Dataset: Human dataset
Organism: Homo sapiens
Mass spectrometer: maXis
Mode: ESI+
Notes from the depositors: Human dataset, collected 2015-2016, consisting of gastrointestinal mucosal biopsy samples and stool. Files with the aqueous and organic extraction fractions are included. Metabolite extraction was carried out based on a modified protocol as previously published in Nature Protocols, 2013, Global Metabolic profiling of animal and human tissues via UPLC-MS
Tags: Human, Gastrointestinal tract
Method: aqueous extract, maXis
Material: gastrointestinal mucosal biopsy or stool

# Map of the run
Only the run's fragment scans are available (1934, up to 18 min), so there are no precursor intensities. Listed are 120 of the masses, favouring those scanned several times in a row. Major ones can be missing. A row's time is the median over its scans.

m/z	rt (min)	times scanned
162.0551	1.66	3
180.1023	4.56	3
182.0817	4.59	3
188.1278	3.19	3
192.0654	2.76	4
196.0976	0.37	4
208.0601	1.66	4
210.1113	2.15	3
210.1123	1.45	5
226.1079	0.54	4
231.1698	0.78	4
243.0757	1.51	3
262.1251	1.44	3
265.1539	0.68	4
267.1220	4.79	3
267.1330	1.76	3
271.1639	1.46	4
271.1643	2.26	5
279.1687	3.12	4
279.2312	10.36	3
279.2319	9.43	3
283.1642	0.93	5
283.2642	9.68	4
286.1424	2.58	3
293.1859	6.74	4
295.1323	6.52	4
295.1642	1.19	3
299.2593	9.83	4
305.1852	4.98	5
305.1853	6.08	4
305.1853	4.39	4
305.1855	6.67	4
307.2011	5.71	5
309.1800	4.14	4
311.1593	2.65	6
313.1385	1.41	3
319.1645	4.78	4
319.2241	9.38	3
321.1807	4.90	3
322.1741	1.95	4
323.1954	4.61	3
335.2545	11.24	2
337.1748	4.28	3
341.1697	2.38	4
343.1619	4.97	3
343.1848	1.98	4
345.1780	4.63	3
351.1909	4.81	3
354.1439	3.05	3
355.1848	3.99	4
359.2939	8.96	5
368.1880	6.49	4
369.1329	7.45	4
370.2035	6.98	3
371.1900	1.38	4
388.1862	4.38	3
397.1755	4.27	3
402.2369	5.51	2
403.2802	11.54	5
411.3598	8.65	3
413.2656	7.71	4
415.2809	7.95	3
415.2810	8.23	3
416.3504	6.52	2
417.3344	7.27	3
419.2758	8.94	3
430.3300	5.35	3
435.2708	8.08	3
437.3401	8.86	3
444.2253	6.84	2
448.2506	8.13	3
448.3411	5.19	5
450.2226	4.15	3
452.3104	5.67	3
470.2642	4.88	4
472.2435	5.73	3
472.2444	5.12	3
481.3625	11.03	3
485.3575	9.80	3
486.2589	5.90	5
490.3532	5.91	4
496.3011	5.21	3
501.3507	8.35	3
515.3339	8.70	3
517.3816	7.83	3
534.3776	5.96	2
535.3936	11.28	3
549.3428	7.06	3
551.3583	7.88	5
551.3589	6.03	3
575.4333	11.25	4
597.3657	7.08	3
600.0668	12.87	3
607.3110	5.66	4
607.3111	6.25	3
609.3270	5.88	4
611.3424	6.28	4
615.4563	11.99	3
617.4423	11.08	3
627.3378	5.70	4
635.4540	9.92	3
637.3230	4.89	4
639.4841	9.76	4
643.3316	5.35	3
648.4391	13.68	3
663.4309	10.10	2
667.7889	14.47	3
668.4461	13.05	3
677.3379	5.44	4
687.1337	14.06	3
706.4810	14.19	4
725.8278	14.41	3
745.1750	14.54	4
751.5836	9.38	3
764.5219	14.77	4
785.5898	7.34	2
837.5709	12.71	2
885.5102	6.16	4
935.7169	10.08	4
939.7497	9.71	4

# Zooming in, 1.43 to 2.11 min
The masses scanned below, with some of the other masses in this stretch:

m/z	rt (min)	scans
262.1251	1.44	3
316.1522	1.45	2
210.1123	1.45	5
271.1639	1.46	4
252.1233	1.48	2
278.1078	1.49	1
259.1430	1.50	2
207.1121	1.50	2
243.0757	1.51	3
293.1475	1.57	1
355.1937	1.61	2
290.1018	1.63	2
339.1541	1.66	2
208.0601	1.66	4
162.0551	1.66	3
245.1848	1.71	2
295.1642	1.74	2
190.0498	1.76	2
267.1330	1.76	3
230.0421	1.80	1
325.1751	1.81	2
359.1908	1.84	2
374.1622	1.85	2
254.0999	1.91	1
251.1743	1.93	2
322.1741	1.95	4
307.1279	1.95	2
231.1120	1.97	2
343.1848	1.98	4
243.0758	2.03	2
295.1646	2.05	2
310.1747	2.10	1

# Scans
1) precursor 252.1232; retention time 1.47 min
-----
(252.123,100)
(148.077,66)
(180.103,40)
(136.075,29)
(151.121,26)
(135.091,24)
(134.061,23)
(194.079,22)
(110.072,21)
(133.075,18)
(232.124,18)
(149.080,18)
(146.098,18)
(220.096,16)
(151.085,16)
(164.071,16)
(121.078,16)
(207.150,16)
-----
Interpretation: Likely formula C13H17NO4 ([M+H]+, ion C13H18NO4+).

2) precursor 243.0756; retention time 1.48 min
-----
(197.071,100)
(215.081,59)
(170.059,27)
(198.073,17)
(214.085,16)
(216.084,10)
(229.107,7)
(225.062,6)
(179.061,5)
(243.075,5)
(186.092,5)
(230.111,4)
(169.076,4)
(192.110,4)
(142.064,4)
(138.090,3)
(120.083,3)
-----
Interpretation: Likely formula C13H10N2O3 ([M+H]+, ion C13H11N2O3+). Confidence 0.97.
Possible structures for C13H10N2O3 [M+H]+ (probability): Cc1nc(C(=O)O)cc2c1[nH]c1ccc(O)cc12 (in silico) 8%; 5-(6-hydroxy-1H-indol-3-yl)-1H-pyrrole-2-carboxylic acid, O=C(O)c1ccc(-c2c[nH]c3cc(O)ccc23)[nH]1 4%; Cc1nc(C(=O)O)cc2c1[nH]c1cc(O)ccc12 (in silico) 3%; 5-(4-hydroxy-1H-indol-3-yl)-1H-pyrrole-2-carboxylic acid, O=C(O)c1ccc(-c2c[nH]c3cccc(O)c23)[nH]1 3%; something else 82%
Peak formulas, by exact mass: 169.076 C11H9N2+ (loss of C2H2O3); 170.059 C11H8NO+ (loss of C2H3NO2); 179.061 C12H7N2+ (loss of CH2O2 + H2O); 197.071 C12H9N2O+ (loss of CH2O2); 215.081 C12H11N2O2+ (loss of CO); 243.075 precursor

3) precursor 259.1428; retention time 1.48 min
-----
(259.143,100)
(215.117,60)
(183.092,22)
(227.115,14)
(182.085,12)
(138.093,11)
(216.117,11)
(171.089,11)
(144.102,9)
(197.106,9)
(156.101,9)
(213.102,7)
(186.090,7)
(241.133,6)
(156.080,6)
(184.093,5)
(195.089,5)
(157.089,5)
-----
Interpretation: Likely formula C15H18N2O2 ([M+H]+, ion C15H19N2O2+). A better scan would help confirm this. Confidence 0.76.
Peak formulas, by exact mass: 144.102 C7H14NO2+; 156.080 C11H10N+; 156.101 C8H14NO2+; 182.085 C12H10N2+•; 183.092 C12H11N2+ (loss of C3H8O2); 186.090 C12H12NO+ (loss of C3H7NO); 213.102 C13H13N2O+ (loss of C2H6O); 215.117 C13H15N2O+ (loss of C2H4O); 241.133 C15H17N2O+ (loss of H2O); 259.143 precursor

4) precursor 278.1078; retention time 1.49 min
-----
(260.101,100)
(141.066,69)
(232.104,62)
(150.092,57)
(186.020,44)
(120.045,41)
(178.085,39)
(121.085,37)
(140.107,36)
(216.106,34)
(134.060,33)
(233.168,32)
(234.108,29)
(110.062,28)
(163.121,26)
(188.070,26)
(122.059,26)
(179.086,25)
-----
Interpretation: Precursor loses CH2O2 to 232.104. Fragments with one fitting formula: 150.092 C9H12NO+.

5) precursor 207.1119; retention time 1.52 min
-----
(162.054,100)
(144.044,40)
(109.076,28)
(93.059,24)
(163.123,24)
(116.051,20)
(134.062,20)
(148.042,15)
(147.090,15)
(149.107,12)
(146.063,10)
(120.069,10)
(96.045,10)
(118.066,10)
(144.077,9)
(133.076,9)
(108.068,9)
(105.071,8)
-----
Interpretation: Likely formula C11H14N2O2 ([M+H]+, ion C11H15N2O2+). Confidence 0.90.
Peak formulas, by exact mass: 96.045 C5H6NO+; 105.071 C8H9+; 109.076 C6H9N2+ (loss of C5H6O2); 116.051 C8H6N+ (loss of C3H9NO2); 118.066 C8H8N+ (loss of C3H7NO2); 133.076 C8H9N2+ (loss of C3H6O2); 144.044 C9H6NO+; 149.107 C9H13N2+ (loss of C2H2O2); 162.054 C9H8NO2+ (loss of C2H7N); 163.123 C10H15N2+ (loss of CO2)

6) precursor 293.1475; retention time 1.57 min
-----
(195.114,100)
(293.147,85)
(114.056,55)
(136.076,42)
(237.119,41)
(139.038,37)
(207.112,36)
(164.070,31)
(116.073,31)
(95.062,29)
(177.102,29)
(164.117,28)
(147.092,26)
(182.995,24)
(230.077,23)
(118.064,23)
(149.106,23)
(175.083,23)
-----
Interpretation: Best ion formula, uncertain: C15H21N2O4+. The call may need more than this one scan. Confidence 0.56.
Peak formulas, by exact mass: 114.056 C5H8NO2+; 118.064 C8H8N+; 136.076 C8H10NO+; 139.038 C7H7O3+; 147.092 C9H11N2+; 149.106 C9H13N2+; 164.070 C9H10NO2+; 177.102 C10H13N2O+; 195.114 C10H15N2O2+ (loss of C5H6O2); 207.112 C11H15N2O2+ (loss of C4H6O2); 293.147 precursor

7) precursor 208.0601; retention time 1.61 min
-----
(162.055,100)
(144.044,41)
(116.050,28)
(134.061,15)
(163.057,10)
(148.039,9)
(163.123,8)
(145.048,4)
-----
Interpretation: Likely formula C10H9NO4 ([M+H]+, ion C10H10NO4+). Confidence 0.99.
Possible structures for C10H9NO4 [M+H]+ (probability): 2-(7-hydroxy-2-oxo-1,3-dihydroindol-3-yl)acetic acid, O=C(O)CC1C(=O)Nc2c(O)cccc21 14%; 2-(6-hydroxy-2-oxo-1,3-dihydroindol-3-yl)acetic acid, O=C(O)CC1C(=O)Nc2cc(O)ccc21 5%; 2-(5-hydroxy-2-oxo-1,3-dihydroindol-3-yl)acetic acid, O=C(O)CC1C(=O)Nc2ccc(O)cc21 (in silico) 3%; something else 78%
Peak formulas, by exact mass: 116.050 C8H6N+ (loss of C2H4O4); 134.061 C8H8NO+ (loss of C2H2O3); 144.044 C9H6NO+ (loss of CH2O2 + H2O); 148.039 C8H6NO2+ (loss of C2H4O2); 162.055 C9H8NO2+ (loss of CH2O2)

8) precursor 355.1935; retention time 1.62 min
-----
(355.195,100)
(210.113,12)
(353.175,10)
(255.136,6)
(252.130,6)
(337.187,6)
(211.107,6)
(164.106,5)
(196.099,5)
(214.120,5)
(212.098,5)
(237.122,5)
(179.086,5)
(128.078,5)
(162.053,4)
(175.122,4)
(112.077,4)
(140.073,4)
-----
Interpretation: No annotation.

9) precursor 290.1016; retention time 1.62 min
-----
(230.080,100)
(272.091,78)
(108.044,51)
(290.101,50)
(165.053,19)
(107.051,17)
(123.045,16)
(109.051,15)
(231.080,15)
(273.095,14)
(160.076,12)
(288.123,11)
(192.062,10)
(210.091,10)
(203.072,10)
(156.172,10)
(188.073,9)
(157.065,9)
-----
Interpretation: Likely formula C15H15NO5 ([M+H]+, ion C15H16NO5+). A better scan would help confirm this. Confidence 0.72.
Peak formulas, by exact mass: 108.044 C6H6NO+; 109.051 C6H7NO+•; 123.045 C7H7O2+; 157.065 C11H9O+; 160.076 C10H10NO+; 203.072 C12H11O3+ (loss of C3H5NO2); 210.091 C14H12NO+ (loss of CH4O4); 230.080 C13H12NO3+ (loss of C2H4O2); 272.091 C15H14NO4+ (loss of H2O); 290.101 precursor

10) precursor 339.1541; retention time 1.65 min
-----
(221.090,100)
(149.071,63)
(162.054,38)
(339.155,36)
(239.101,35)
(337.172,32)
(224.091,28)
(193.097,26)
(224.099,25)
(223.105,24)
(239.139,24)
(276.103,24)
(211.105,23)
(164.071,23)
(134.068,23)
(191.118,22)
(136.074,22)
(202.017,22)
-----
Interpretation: Likely formula C16H22N2O6 ([M+H]+, ion C16H23N2O6+). A better scan would help confirm this. Confidence 0.80.
Possible structures for C16H22N2O6 [M+H]+ (probability): Aziridyl benzoquinone, COCCOC1=C(N2CC2)C(=O)C(OCCOC)=C(N2CC2)C1=O 18%; CC(C)(C)OC(=O)NCC(O)C(O)c1ccc2c(c1)OCC(=O)N2 3%; COc1cc(NC(=O)OC(C)(C)C)c(C2COC(=O)N2)cc1OC 3%; something else 76%
Peak formulas, by exact mass: 149.071 C8H9N2O+; 164.071 C9H10NO2+; 191.118 C11H15N2O+; 193.097 C10H13N2O2+; 224.091 C11H14NO4+; 239.101 C11H15N2O4+; 239.139 C12H19N2O3+; 339.155 precursor

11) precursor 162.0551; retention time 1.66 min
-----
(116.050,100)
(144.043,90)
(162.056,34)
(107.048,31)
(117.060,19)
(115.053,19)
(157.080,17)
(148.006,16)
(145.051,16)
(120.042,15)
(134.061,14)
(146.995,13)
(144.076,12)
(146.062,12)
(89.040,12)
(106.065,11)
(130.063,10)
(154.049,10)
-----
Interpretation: The ion is C9H8NO2+. Possibly formed in the source.

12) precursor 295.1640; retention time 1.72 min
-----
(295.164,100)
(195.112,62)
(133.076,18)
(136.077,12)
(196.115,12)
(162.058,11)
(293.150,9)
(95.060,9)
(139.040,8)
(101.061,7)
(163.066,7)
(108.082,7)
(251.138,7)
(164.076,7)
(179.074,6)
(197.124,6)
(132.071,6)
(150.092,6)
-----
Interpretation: Best ion formula, uncertain: C15H23N2O4+. Confidence 0.58.
Possible structures for C15H22N2O4 [M+H]+ (probability): CC(C)(C)OC(=O)NC(CO)C(=O)NCc1ccccc1 14%; CC(C)(C)OC(=O)N1CCC(C#N)(C2COCC2=O)CC1 5%; CC1CC12C(=O)N1CCCC1C(=O)N2C(=O)OC(C)(C)C 4%; something else 77%
Peak formulas, by exact mass: 95.060 C5H7N2+; 101.061 C5H9O2+; 108.082 C7H10N+; 133.076 C8H9N2+; 150.092 C9H12NO+; 179.074 C13H9N+•; 195.112 C10H15N2O2+; 251.138 C13H19N2O3+ (loss of C2H4O); 295.164 precursor

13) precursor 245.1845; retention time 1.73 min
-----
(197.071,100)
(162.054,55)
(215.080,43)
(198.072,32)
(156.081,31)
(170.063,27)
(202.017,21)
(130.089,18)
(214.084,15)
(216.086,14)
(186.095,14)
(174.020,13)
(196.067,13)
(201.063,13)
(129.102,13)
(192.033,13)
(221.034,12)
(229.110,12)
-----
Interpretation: Not annotated.

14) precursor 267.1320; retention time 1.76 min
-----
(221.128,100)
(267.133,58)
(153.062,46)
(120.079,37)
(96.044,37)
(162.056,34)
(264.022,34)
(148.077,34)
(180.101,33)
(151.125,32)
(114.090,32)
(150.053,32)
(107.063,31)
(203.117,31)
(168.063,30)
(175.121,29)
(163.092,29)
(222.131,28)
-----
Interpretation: Best ion formula, uncertain: C13H19N2O4+. A better scan would help confirm this.

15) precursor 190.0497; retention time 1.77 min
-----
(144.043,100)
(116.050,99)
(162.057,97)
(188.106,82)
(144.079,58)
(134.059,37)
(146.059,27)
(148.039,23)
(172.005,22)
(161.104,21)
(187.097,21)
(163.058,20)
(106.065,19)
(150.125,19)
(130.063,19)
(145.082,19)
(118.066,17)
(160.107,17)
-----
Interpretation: The ion is C10H8NO3+. A better scan would help confirm this. Some main peaks are unassigned, so the spectrum may be mixed.

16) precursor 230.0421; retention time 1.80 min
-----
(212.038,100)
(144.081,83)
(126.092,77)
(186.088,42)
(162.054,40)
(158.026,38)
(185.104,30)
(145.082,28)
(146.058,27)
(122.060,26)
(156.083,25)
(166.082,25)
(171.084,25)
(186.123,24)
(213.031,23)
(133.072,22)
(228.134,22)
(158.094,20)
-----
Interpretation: Best ion formula, uncertain: C10H9NNaO4+. Another ion of the same compound would help confirm this. Some main peaks are unassigned, so the spectrum may be mixed.

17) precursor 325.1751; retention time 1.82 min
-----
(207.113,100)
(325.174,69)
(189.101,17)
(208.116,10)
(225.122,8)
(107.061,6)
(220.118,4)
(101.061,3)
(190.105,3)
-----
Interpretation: Best ion formula, uncertain: C16H25N2O5+. A better scan would help confirm this. Confidence 0.73.
Peak formulas, by exact mass: 107.061 C6H7N2+; 189.101 C11H13N2O+; 207.113 C11H15N2O2+; 225.122 C11H17N2O3+; 325.174 precursor

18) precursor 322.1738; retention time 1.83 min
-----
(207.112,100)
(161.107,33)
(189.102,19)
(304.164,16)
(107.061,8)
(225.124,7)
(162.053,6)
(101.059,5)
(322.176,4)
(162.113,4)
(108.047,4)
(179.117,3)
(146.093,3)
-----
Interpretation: Precursor loses H2O to 304.164. Candidate ion formulas, none certain: C16H24N3O4+ 0.76. Top candidate: [M+H]+ of C16H23N3O4. Assuming C16H24N3O4+: peaks explained: 304.164 C16H22N3O3+, 225.124 C11H17N2O3+, 207.112 C11H15N2O2+, 189.102 C11H13N2O+, 161.107 C10H13N2+, 107.061 C6H7N2+, 101.059 C5H9O2+.

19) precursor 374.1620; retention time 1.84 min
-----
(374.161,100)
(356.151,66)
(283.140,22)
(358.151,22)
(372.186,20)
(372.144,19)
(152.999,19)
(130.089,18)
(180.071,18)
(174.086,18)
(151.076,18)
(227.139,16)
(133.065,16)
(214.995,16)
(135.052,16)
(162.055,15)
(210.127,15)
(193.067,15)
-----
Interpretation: Precursor loses H2O to 356.151.

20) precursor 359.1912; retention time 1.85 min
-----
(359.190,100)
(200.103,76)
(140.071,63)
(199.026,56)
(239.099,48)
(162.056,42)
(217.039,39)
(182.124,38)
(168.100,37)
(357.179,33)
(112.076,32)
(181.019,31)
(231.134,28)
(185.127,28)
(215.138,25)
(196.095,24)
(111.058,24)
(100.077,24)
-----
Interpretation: Fragments with one fitting formula: 140.071 C7H10NO2+, 112.076 C6H10NO+.

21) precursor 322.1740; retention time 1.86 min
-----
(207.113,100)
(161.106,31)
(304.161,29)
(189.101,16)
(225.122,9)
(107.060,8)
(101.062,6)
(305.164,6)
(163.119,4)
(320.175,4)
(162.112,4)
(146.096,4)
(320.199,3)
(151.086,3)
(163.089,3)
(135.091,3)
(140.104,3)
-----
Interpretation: Best ion formula, uncertain: C16H24N3O4+. A better scan would help confirm this. Confidence 0.70.
Peak formulas, by exact mass: 107.060 C6H7N2+; 161.106 C10H13N2+; 189.101 C11H13N2O+; 207.113 C11H15N2O2+; 225.122 C11H17N2O3+ (loss of C5H7NO)

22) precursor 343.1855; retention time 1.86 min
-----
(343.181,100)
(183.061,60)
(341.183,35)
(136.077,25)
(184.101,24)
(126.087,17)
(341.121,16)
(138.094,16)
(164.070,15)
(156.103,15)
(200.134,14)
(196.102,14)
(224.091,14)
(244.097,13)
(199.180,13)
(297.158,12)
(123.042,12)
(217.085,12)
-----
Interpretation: Fragments with one fitting formula: 156.103 C8H14NO2+, 136.077 C8H10NO+. Possible markers: 136.077 (tyrosine immonium).

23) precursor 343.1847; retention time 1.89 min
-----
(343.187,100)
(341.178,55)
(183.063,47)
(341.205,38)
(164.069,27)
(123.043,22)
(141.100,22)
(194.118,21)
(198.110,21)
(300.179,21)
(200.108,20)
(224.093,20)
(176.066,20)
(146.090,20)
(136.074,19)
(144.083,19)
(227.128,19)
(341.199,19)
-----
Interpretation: Precursor loses HNCO to 300.179.

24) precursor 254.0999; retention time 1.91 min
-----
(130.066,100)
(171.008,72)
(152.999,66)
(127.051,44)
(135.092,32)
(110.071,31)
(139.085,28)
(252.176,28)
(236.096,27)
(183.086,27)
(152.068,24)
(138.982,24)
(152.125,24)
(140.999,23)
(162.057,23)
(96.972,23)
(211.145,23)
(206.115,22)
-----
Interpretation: Fragments with one fitting formula: 130.066 C9H8N+. Possible markers: 130.066 (indole methylene).

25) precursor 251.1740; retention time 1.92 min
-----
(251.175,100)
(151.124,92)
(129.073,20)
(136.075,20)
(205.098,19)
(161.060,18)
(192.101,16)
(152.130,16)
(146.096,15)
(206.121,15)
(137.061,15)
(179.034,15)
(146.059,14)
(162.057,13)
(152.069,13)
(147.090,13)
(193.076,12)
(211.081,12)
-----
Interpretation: Best ion formula, uncertain: C14H23N2O2+. A better scan would help confirm this.

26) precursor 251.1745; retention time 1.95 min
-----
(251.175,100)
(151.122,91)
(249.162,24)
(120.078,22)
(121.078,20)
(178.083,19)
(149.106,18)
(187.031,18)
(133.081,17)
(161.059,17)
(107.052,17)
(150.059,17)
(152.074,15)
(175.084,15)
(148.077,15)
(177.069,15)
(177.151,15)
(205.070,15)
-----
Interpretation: Likely formula C14H22N2O2 ([M+H]+, ion C14H23N2O2+). Some main peaks are unassigned, so the spectrum may be mixed.

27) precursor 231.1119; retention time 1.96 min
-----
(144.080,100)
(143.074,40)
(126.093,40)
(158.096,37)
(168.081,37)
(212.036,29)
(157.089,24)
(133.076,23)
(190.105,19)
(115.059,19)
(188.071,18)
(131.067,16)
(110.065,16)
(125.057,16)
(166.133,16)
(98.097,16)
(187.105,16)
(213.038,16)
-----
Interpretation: Likely formula C13H14N2O2 ([M+H]+, ion C13H15N2O2+). Some main peaks are unassigned, so the spectrum may be mixed.

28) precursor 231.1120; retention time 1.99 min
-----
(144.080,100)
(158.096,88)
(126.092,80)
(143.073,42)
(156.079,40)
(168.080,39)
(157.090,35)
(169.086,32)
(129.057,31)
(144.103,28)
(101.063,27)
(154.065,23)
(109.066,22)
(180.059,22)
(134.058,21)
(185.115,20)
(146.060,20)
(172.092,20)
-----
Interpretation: Tentatively Tetrahydroharman-3-carboxylic acid, CC1NC(C(=O)O)Cc2c1[nH]c1ccccc21 (C13H14N2O2, [M+H]+). Confidence 0.52.
Possible structures for C13H14N2O2 [M+H]+ (probability): Tetrahydroharman-3-carboxylic acid, CC1NC(C(=O)O)Cc2c1[nH]c1ccccc21 52%; Cc1cccc2c3c([nH]c12)CNC(C(=O)O)C3 9%; Cc1ccc2[nH]c3c(c2c1)CC(C(=O)O)NC3 6%; something else 33%
Peak formulas, by exact mass: 109.066 C7H9O+; 126.092 C7H12NO+; 129.057 C9H7N+•; 143.073 C10H9N+•; 144.080 C10H10N+ (loss of C3H5NO2); 146.060 C9H8NO+ (loss of C4H7NO); 154.065 C11H8N+ (loss of C2H7NO2); 157.090 C11H11N+•; 158.096 C11H12N+ (loss of C2H3NO2); 168.080 C12H10N+ (loss of CH5NO2)

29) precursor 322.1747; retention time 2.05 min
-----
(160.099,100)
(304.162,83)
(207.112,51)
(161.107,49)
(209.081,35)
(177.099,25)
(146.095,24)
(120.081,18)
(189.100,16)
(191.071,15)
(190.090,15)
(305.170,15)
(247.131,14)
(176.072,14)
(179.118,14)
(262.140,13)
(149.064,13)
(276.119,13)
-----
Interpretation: Likely formula C16H23N3O4 ([M+H]+, ion C16H24N3O4+). Confidence 0.81.
Possible structures for C16H23N3O4 [M+H]+ (probability): Cn1c(CCCC(=O)O)nc2cc(N(CCO)CCO)ccc21 15%; O=C(NCCOCCO)C(=O)N1CCN(c2ccccc2)CC1 3%; something else 82%
Peak formulas, by exact mass: 120.081 C8H10N+; 160.099 C10H12N2+•; 161.107 C10H13N2+; 176.072 C10H10NO2+; 179.118 C10H15N2O+; 191.071 C11H11O3+; 207.112 C11H15N2O2+; 209.081 C11H13O4+; 247.131 C13H17N3O2+•

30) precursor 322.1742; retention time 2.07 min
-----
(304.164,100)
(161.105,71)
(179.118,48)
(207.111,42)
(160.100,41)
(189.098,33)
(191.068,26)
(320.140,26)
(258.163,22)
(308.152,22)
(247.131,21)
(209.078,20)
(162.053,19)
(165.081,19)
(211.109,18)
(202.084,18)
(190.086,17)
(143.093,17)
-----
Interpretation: Likely formula C16H23N3O4 ([M+H]+, ion C16H24N3O4+). A better scan would help confirm this. Confidence 0.75.
Possible structures for C16H23N3O4 [M+H]+ (probability): Cn1c(CCCC(=O)O)nc2cc(N(CCO)CCO)ccc21 11%; something else 89%
Peak formulas, by exact mass: 160.100 C10H12N2+•; 179.118 C10H15N2O+; 190.086 C11H12NO2+; 191.068 C9H9N3O2+•; 202.084 C7H12N3O4+; 211.109 C10H15N2O3+; 304.164 C16H22N3O3+ (loss of H2O)

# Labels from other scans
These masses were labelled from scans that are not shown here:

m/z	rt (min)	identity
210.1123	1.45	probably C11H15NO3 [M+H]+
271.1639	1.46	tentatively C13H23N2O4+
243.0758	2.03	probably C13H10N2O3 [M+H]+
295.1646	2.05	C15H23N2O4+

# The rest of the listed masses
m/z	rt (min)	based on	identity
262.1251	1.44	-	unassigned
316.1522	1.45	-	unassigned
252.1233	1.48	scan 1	probably C13H17NO4 [M+H]+
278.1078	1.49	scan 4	unassigned
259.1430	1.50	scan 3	probably C15H18N2O2 [M+H]+
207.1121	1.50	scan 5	probably C11H14N2O2 [M+H]+
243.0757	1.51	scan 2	probably C13H10N2O3 [M+H]+
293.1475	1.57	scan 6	tentatively C15H21N2O4+
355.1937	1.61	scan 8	unassigned
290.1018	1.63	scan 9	probably C15H15NO5 [M+H]+
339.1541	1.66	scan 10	probably C16H22N2O6 [M+H]+
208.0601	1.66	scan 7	probably C10H9NO4 [M+H]+
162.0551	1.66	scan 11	probably C9H8NO2+
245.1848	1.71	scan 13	unassigned
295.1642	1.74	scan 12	tentatively C15H23N2O4+
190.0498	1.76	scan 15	probably C10H8NO3+ (the spectrum may be mixed)
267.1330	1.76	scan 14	tentatively C13H19N2O4+
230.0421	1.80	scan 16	tentatively C10H9NNaO4+ (the spectrum may be mixed)
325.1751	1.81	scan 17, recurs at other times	tentatively C16H25N2O5+ (perhaps background, or a peak's tail)
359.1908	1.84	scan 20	unassigned
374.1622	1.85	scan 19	unassigned
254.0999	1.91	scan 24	unassigned
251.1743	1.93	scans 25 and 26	probably C14H22N2O2 [M+H]+ (the spectrum may be mixed)
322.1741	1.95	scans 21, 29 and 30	probably C16H23N3O4 [M+H]+
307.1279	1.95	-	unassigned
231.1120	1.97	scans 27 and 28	tentatively Tetrahydroharman-3-carboxylic acid, C13H14N2O2 [M+H]+
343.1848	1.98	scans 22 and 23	unassigned
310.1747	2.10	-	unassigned